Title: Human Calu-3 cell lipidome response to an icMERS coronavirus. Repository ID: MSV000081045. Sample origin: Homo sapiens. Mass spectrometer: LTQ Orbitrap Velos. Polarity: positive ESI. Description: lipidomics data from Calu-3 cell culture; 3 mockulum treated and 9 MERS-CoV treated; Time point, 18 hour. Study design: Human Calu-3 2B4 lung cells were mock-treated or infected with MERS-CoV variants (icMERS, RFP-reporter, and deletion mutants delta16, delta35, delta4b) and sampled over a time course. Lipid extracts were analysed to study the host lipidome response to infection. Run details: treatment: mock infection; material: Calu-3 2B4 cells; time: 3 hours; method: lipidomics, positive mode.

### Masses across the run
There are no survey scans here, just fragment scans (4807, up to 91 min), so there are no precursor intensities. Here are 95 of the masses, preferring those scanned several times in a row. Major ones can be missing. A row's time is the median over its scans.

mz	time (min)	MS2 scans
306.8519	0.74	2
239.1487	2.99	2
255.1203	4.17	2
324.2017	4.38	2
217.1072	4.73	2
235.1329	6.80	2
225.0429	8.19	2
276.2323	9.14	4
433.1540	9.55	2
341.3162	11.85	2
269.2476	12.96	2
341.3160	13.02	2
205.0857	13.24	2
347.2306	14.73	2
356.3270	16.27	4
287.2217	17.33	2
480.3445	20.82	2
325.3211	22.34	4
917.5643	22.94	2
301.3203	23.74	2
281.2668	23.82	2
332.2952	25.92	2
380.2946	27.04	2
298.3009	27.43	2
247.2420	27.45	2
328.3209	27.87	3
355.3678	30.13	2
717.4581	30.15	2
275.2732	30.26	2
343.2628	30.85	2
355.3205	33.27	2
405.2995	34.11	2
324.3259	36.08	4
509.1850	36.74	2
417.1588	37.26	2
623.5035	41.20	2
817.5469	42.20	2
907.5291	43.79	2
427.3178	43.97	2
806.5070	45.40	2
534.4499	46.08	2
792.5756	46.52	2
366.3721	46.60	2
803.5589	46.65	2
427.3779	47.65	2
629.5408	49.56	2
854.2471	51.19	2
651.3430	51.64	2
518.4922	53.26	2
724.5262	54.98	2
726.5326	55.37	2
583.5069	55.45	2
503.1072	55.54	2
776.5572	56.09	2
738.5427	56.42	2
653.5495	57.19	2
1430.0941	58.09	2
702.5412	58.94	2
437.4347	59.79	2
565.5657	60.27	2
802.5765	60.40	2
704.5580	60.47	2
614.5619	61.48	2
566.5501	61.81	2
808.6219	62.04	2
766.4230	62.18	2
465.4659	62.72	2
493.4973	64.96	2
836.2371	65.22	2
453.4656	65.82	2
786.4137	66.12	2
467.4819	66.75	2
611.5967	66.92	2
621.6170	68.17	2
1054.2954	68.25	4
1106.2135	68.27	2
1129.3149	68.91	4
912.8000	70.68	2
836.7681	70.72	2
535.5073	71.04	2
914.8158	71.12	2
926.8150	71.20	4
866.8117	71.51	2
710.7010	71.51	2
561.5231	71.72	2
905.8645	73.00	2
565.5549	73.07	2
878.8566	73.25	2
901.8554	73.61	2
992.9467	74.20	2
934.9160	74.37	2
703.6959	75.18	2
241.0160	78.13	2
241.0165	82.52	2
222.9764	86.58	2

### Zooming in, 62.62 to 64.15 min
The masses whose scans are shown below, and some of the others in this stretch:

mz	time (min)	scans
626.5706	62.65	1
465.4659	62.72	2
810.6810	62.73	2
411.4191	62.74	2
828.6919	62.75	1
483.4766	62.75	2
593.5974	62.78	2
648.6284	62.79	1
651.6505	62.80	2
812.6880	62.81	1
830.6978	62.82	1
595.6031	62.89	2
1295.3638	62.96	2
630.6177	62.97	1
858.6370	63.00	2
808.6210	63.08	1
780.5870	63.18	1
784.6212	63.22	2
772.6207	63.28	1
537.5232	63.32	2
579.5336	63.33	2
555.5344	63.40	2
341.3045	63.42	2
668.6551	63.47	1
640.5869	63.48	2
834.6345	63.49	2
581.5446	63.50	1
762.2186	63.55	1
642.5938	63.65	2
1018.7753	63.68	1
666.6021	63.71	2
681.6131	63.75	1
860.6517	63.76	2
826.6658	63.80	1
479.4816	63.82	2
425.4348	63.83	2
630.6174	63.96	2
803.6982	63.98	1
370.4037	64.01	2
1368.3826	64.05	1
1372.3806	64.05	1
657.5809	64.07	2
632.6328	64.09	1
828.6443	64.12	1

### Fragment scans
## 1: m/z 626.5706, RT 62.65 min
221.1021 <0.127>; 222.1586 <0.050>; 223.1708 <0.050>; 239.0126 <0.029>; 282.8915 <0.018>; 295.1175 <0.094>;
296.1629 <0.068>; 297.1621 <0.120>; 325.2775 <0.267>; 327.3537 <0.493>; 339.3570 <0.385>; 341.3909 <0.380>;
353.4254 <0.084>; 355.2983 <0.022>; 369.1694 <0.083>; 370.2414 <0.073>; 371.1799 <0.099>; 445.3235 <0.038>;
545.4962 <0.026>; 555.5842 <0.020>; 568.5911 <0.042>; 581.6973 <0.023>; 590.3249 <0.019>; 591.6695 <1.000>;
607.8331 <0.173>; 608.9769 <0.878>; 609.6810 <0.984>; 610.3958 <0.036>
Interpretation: Ion formula probably C38H76NO5+. A better scan would help confirm this. Much of the strong signal is not assigned to this ion.

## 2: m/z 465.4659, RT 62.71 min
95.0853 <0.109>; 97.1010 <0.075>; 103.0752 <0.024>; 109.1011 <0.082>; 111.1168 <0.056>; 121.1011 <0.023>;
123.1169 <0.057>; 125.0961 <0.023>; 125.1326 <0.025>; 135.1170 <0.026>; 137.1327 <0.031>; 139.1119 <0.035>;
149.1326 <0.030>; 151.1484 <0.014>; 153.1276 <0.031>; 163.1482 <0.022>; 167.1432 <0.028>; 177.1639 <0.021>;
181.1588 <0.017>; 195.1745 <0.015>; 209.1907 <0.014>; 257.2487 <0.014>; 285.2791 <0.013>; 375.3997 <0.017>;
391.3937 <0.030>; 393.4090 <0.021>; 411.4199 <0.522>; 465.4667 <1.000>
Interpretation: Ion formula probably C31H61O2+. Another ion of the same compound would help confirm this. (p = 0.60).
Peak formulas, by exact mass: 465.4667 C31H61O2+ precursor | 411.4199 C27H55O2+ | 393.4090 C27H53O+ | 391.3937 C27H51O+ | 167.1432 C11H19O+ | 163.1482 C12H19+ | 153.1276 C10H17O+ | 149.1326 C11H17+ | 139.1119 C9H15O+ | 137.1327 C10H17+ | 135.1170 C10H15+ | 125.1326 C9H17+ | 125.0961 C8H13O+ | 123.1169 C9H15+ | 121.1011 C9H13+ | 111.1168 C8H15+ | 109.1011 C8H13+ | 103.0752 C5H11O2+ | 97.1010 C7H13+ | 95.0853 C7H11+

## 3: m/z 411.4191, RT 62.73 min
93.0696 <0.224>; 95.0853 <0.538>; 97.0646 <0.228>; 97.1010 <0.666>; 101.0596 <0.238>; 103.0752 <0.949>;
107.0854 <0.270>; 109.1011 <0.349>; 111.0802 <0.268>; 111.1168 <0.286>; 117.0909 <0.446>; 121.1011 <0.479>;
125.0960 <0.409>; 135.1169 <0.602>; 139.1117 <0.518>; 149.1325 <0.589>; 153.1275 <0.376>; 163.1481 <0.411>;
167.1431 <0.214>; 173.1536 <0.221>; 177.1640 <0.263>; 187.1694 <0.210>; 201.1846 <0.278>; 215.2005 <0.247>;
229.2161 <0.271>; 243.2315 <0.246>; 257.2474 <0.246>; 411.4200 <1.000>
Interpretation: Composition C27H55O2+; not identified further. (p = 0.91). Class: Fatty Acyls.
Peak formulas, by exact mass: 411.4200 C27H55O2+ precursor | 257.2474 C16H33O2+ | 243.2315 C15H31O2+ | 229.2161 C14H29O2+ | 215.2005 C13H27O2+ | 201.1846 C12H25O2+ | 187.1694 C11H23O2+ | 177.1640 C13H21+ | 173.1536 C10H21O2+ | 167.1431 C11H19O+ | 163.1481 C12H19+ | 153.1275 C10H17O+ | 149.1325 C11H17+ | 139.1117 C9H15O+ | 135.1169 C10H15+ | 125.0960 C8H13O+ | 121.1011 C9H13+ | 117.0909 C6H13O2+ | 111.1168 C8H15+ | 111.0802 C7H11O+ | 109.1011 C8H13+ | 107.0854 C8H11+ | 103.0752 C5H11O2+ | 101.0596 C5H9O2+ | 97.1010 C7H13+ | 97.0646 C6H9O+ | 95.0853 C7H11+ | 93.0696 C7H9+

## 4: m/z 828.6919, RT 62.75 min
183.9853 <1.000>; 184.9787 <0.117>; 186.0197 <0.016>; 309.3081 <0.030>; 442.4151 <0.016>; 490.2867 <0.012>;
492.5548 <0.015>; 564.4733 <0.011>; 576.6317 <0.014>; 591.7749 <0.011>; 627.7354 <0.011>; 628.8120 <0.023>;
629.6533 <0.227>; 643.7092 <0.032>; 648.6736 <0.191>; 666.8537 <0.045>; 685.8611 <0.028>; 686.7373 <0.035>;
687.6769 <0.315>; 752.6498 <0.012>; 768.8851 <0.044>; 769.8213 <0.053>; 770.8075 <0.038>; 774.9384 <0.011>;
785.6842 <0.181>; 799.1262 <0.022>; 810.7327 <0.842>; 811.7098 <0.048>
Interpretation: Ion formula probably C48H94NO9+. A better scan would help confirm this.

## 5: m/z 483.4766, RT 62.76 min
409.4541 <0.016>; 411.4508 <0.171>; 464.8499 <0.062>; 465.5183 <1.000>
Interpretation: Ion formula probably C31H63O3+. Another ion of the same compound would help confirm this. Much of the strong signal is not assigned to this ion.

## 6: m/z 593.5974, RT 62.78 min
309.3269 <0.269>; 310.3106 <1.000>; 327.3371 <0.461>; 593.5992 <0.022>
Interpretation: Likely CCCCCCCCCCCCCCCCCC(=O)NCCNC(=O)CCCCCCCCCCCCCCCCC or a close isomer (C38H76N2O2, [M+H]+). (p = 0.75). Class: Fatty Acyls.
Peak formulas, by exact mass: 593.5992 C38H77N2O2+ precursor | 327.3371 C20H43N2O+ | 310.3106 C20H40NO+ | 309.3269 C20H41N2+

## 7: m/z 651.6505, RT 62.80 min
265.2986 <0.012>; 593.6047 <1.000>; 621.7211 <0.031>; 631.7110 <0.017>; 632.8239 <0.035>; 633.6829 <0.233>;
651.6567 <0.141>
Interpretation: Likely inorganic or metal-containing ion. (p = 0.65)

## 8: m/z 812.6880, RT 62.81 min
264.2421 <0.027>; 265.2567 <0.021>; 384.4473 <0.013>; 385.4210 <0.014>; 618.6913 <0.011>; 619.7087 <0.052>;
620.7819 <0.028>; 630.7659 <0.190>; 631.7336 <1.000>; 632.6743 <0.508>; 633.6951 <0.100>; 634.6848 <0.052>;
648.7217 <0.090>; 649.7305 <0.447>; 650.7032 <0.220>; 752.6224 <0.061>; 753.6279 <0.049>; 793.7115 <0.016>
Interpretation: Ion formula probably C48H95NO6P+. Another ion of the same compound would help confirm this.

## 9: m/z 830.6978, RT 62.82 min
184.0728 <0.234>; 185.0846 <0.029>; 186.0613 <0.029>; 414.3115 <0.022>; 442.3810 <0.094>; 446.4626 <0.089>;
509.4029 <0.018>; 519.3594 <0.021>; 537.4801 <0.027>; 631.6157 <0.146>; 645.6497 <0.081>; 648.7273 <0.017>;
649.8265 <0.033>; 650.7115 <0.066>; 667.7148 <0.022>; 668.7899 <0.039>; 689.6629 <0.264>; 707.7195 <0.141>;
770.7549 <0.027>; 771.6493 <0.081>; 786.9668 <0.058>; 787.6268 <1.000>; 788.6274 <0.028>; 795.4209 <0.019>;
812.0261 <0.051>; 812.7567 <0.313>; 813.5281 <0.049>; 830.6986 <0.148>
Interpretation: Ion formula probably C48H97NO7P+. Much of the strong signal is not assigned to this ion.

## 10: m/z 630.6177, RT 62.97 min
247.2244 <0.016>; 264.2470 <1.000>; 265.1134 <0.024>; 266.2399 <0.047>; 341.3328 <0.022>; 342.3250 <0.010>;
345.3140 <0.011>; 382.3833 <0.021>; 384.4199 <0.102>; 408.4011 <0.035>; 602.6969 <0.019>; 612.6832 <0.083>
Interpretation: Ion formula probably C42H80NO2+. A better scan would help confirm this.

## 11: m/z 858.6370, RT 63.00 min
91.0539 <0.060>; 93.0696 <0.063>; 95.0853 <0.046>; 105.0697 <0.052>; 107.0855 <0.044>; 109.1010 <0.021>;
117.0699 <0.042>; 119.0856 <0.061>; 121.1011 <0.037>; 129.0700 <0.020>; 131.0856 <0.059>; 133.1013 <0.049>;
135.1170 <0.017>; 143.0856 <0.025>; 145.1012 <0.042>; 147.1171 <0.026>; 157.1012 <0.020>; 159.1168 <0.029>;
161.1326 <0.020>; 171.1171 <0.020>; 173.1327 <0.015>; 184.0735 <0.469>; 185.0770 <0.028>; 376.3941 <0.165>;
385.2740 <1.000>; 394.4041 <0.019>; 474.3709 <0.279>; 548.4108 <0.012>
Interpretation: Composition C51H89NO7P+; not identified further. (p = 0.98). Class: Glycerophospholipids.
Peak formulas, by exact mass: 474.3709 C26H53NO4P+ | 385.2740 C25H37O3+ | 376.3941 C26H50N+ | 184.0735 C5H15NO4P+ | 145.1012 C11H13+ | 133.1013 C10H13+ | 131.0856 C10H11+ | 119.0856 C9H11+ | 117.0699 C9H9+ | 107.0855 C8H11+ | 105.0697 C8H9+ | 95.0853 C7H11+ | 93.0696 C7H9+ | 91.0539 C7H7+

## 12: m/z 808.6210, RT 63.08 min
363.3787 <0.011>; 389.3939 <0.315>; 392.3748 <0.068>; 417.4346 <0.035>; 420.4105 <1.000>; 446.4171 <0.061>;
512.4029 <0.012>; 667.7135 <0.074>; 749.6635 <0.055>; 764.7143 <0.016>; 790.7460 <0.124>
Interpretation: Composition C47H87NO7P+; not identified further. A better scan would help confirm this. Much of the strong signal is not assigned to this ion.

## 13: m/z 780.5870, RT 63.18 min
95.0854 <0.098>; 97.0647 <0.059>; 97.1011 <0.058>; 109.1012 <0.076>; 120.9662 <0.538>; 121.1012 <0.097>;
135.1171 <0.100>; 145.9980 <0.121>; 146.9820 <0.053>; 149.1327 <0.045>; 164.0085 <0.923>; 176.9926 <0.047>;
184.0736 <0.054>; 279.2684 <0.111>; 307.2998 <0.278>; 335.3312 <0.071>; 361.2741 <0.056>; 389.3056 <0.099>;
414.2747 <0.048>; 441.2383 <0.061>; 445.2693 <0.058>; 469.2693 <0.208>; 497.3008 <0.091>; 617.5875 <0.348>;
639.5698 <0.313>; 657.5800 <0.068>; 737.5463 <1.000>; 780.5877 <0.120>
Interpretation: Mass differences fit C2H8NO4P to 639.5698. Low-mass fragments fit 135.1171 C10H15+, 121.1012 C9H13+, 109.1012 C8H13+, 97.1011 C7H13+, 97.0647 C6H9O+, 95.0854 C7H11+.

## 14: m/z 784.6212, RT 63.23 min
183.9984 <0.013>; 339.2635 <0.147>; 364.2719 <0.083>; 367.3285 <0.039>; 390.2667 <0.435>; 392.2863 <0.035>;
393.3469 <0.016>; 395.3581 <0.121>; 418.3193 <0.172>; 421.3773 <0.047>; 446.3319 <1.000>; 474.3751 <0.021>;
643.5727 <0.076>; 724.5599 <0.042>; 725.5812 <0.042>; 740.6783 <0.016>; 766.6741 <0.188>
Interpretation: Ion formula probably C45H87NO7P+. Much of the strong signal is not assigned to this ion.

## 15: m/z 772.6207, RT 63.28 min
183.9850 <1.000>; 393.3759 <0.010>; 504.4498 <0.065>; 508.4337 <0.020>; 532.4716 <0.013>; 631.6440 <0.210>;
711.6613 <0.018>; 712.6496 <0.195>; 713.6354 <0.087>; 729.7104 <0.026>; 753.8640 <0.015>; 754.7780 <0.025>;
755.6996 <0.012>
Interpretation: Ion formula probably C44H87NO7P+. A better scan would help confirm this. Much of the strong signal is not assigned to this ion.

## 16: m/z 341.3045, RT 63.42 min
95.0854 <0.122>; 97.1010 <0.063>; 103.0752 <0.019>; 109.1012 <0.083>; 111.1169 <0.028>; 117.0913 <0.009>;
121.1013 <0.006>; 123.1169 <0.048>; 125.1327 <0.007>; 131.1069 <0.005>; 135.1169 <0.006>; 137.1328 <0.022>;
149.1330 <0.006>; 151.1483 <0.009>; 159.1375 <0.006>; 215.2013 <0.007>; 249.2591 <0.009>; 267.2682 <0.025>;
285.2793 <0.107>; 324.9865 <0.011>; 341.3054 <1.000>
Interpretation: Composition C21H41O3+; not identified further. (p = 1.00). Class: Glycerolipids.
Peak formulas, by exact mass: 341.3054 C21H41O3+ precursor | 285.2793 C18H37O2+ | 267.2682 C18H35O+ | 215.2013 C13H27O2+ | 159.1375 C9H19O2+ | 151.1483 C11H19+ | 149.1330 C11H17+ | 137.1328 C10H17+ | 135.1169 C10H15+ | 131.1069 C7H15O2+ | 125.1327 C9H17+ | 123.1169 C9H15+ | 121.1013 C9H13+ | 117.0913 C6H13O2+ | 111.1169 C8H15+ | 109.1012 C8H13+ | 103.0752 C5H11O2+ | 97.1010 C7H13+ | 95.0854 C7H11+

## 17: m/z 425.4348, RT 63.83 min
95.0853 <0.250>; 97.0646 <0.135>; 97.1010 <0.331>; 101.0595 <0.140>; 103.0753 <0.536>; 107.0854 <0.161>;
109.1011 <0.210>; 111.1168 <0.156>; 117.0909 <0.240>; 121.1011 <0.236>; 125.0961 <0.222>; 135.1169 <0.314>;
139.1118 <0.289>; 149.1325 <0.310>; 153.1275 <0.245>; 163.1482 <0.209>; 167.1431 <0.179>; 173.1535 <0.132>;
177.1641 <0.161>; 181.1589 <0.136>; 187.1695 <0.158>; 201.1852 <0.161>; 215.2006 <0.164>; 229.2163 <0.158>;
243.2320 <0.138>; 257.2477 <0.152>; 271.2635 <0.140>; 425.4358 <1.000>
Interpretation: Composition C28H57O2+; not identified further. (p = 0.98).
Peak formulas, by exact mass: 425.4358 C28H57O2+ precursor | 271.2635 C17H35O2+ | 257.2477 C16H33O2+ | 243.2320 C15H31O2+ | 229.2163 C14H29O2+ | 215.2006 C13H27O2+ | 201.1852 C12H25O2+ | 187.1695 C11H23O2+ | 181.1589 C12H21O+ | 177.1641 C13H21+ | 173.1535 C10H21O2+ | 167.1431 C11H19O+ | 163.1482 C12H19+ | 153.1275 C10H17O+ | 149.1325 C11H17+ | 139.1118 C9H15O+ | 135.1169 C10H15+ | 125.0961 C8H13O+ | 121.1011 C9H13+ | 117.0909 C6H13O2+ | 111.1168 C8H15+ | 109.1011 C8H13+ | 107.0854 C8H11+ | 103.0753 C5H11O2+ | 101.0595 C5H9O2+ | 97.1010 C7H13+ | 97.0646 C6H9O+ | 95.0853 C7H11+

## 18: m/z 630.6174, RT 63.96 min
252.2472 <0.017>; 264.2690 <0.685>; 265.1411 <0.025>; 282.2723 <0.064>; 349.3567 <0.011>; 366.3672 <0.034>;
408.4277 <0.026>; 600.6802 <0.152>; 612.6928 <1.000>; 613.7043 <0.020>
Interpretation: Lipid: Cer 18:1;O2/24:1 (C42H81NO3, [M+H-H2O]+). Double-bond positions are not determined.
Peak formulas, by exact mass: 264.2690 C18H34N+

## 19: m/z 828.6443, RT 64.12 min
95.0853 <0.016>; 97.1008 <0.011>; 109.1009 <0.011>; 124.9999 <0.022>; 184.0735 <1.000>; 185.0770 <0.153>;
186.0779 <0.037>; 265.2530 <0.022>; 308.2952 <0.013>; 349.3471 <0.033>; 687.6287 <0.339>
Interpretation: Composition C47H91NO8P+; not identified further. (p = 0.98). Class: Glycerophospholipids.
Peak formulas, by exact mass: 687.6287 C45H83O4+ | 184.0735 C5H15NO4P+

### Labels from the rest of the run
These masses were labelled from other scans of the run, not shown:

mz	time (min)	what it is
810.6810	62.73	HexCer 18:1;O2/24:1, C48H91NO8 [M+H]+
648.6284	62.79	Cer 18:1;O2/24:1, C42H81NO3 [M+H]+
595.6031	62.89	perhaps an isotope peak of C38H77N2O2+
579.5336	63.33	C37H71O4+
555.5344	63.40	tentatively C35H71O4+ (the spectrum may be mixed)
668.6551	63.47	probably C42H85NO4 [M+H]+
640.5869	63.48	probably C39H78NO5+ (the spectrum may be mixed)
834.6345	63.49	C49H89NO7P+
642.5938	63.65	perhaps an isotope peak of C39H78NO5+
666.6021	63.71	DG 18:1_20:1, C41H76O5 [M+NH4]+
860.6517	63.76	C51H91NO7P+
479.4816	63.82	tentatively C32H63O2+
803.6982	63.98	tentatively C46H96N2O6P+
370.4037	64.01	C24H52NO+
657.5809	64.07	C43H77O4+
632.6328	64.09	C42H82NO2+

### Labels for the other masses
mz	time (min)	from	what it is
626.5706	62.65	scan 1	tentatively C38H76NO5+ (the spectrum may be mixed)
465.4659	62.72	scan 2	tentatively C31H61O2+
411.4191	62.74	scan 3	C27H55O2+
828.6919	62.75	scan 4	tentatively C48H94NO9+
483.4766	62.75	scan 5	tentatively C31H63O3+ (the spectrum may be mixed)
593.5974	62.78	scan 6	likely CCCCCCCCCCCCCCCCCC(=O)NCCNC(=O)CCCCCCCCCCCCCCCCC or an isomer, C38H76N2O2 [M+H]+, usually a lab contaminant
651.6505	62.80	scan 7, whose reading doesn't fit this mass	no label
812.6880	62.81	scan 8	tentatively C48H95NO6P+
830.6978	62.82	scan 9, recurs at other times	tentatively C48H97NO7P+ (the spectrum may be mixed) (perhaps background, or a peak's tail)
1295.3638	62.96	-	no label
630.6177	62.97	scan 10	tentatively C42H80NO2+
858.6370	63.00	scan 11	C51H89NO7P+
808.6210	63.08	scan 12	probably C47H87NO7P+ (the spectrum may be mixed)
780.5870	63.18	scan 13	no label
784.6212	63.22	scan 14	tentatively C45H87NO7P+ (the spectrum may be mixed)
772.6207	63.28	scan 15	tentatively C44H87NO7P+ (the spectrum may be mixed)
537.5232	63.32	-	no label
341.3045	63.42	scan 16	C21H41O3+
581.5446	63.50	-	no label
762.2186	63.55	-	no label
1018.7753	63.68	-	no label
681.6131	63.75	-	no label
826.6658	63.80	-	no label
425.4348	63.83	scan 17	C28H57O2+
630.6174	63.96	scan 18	Cer 18:1;O2/24:1, C42H81NO3 [M+H-H2O]+
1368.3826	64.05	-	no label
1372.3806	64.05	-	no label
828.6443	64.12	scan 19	C47H91NO8P+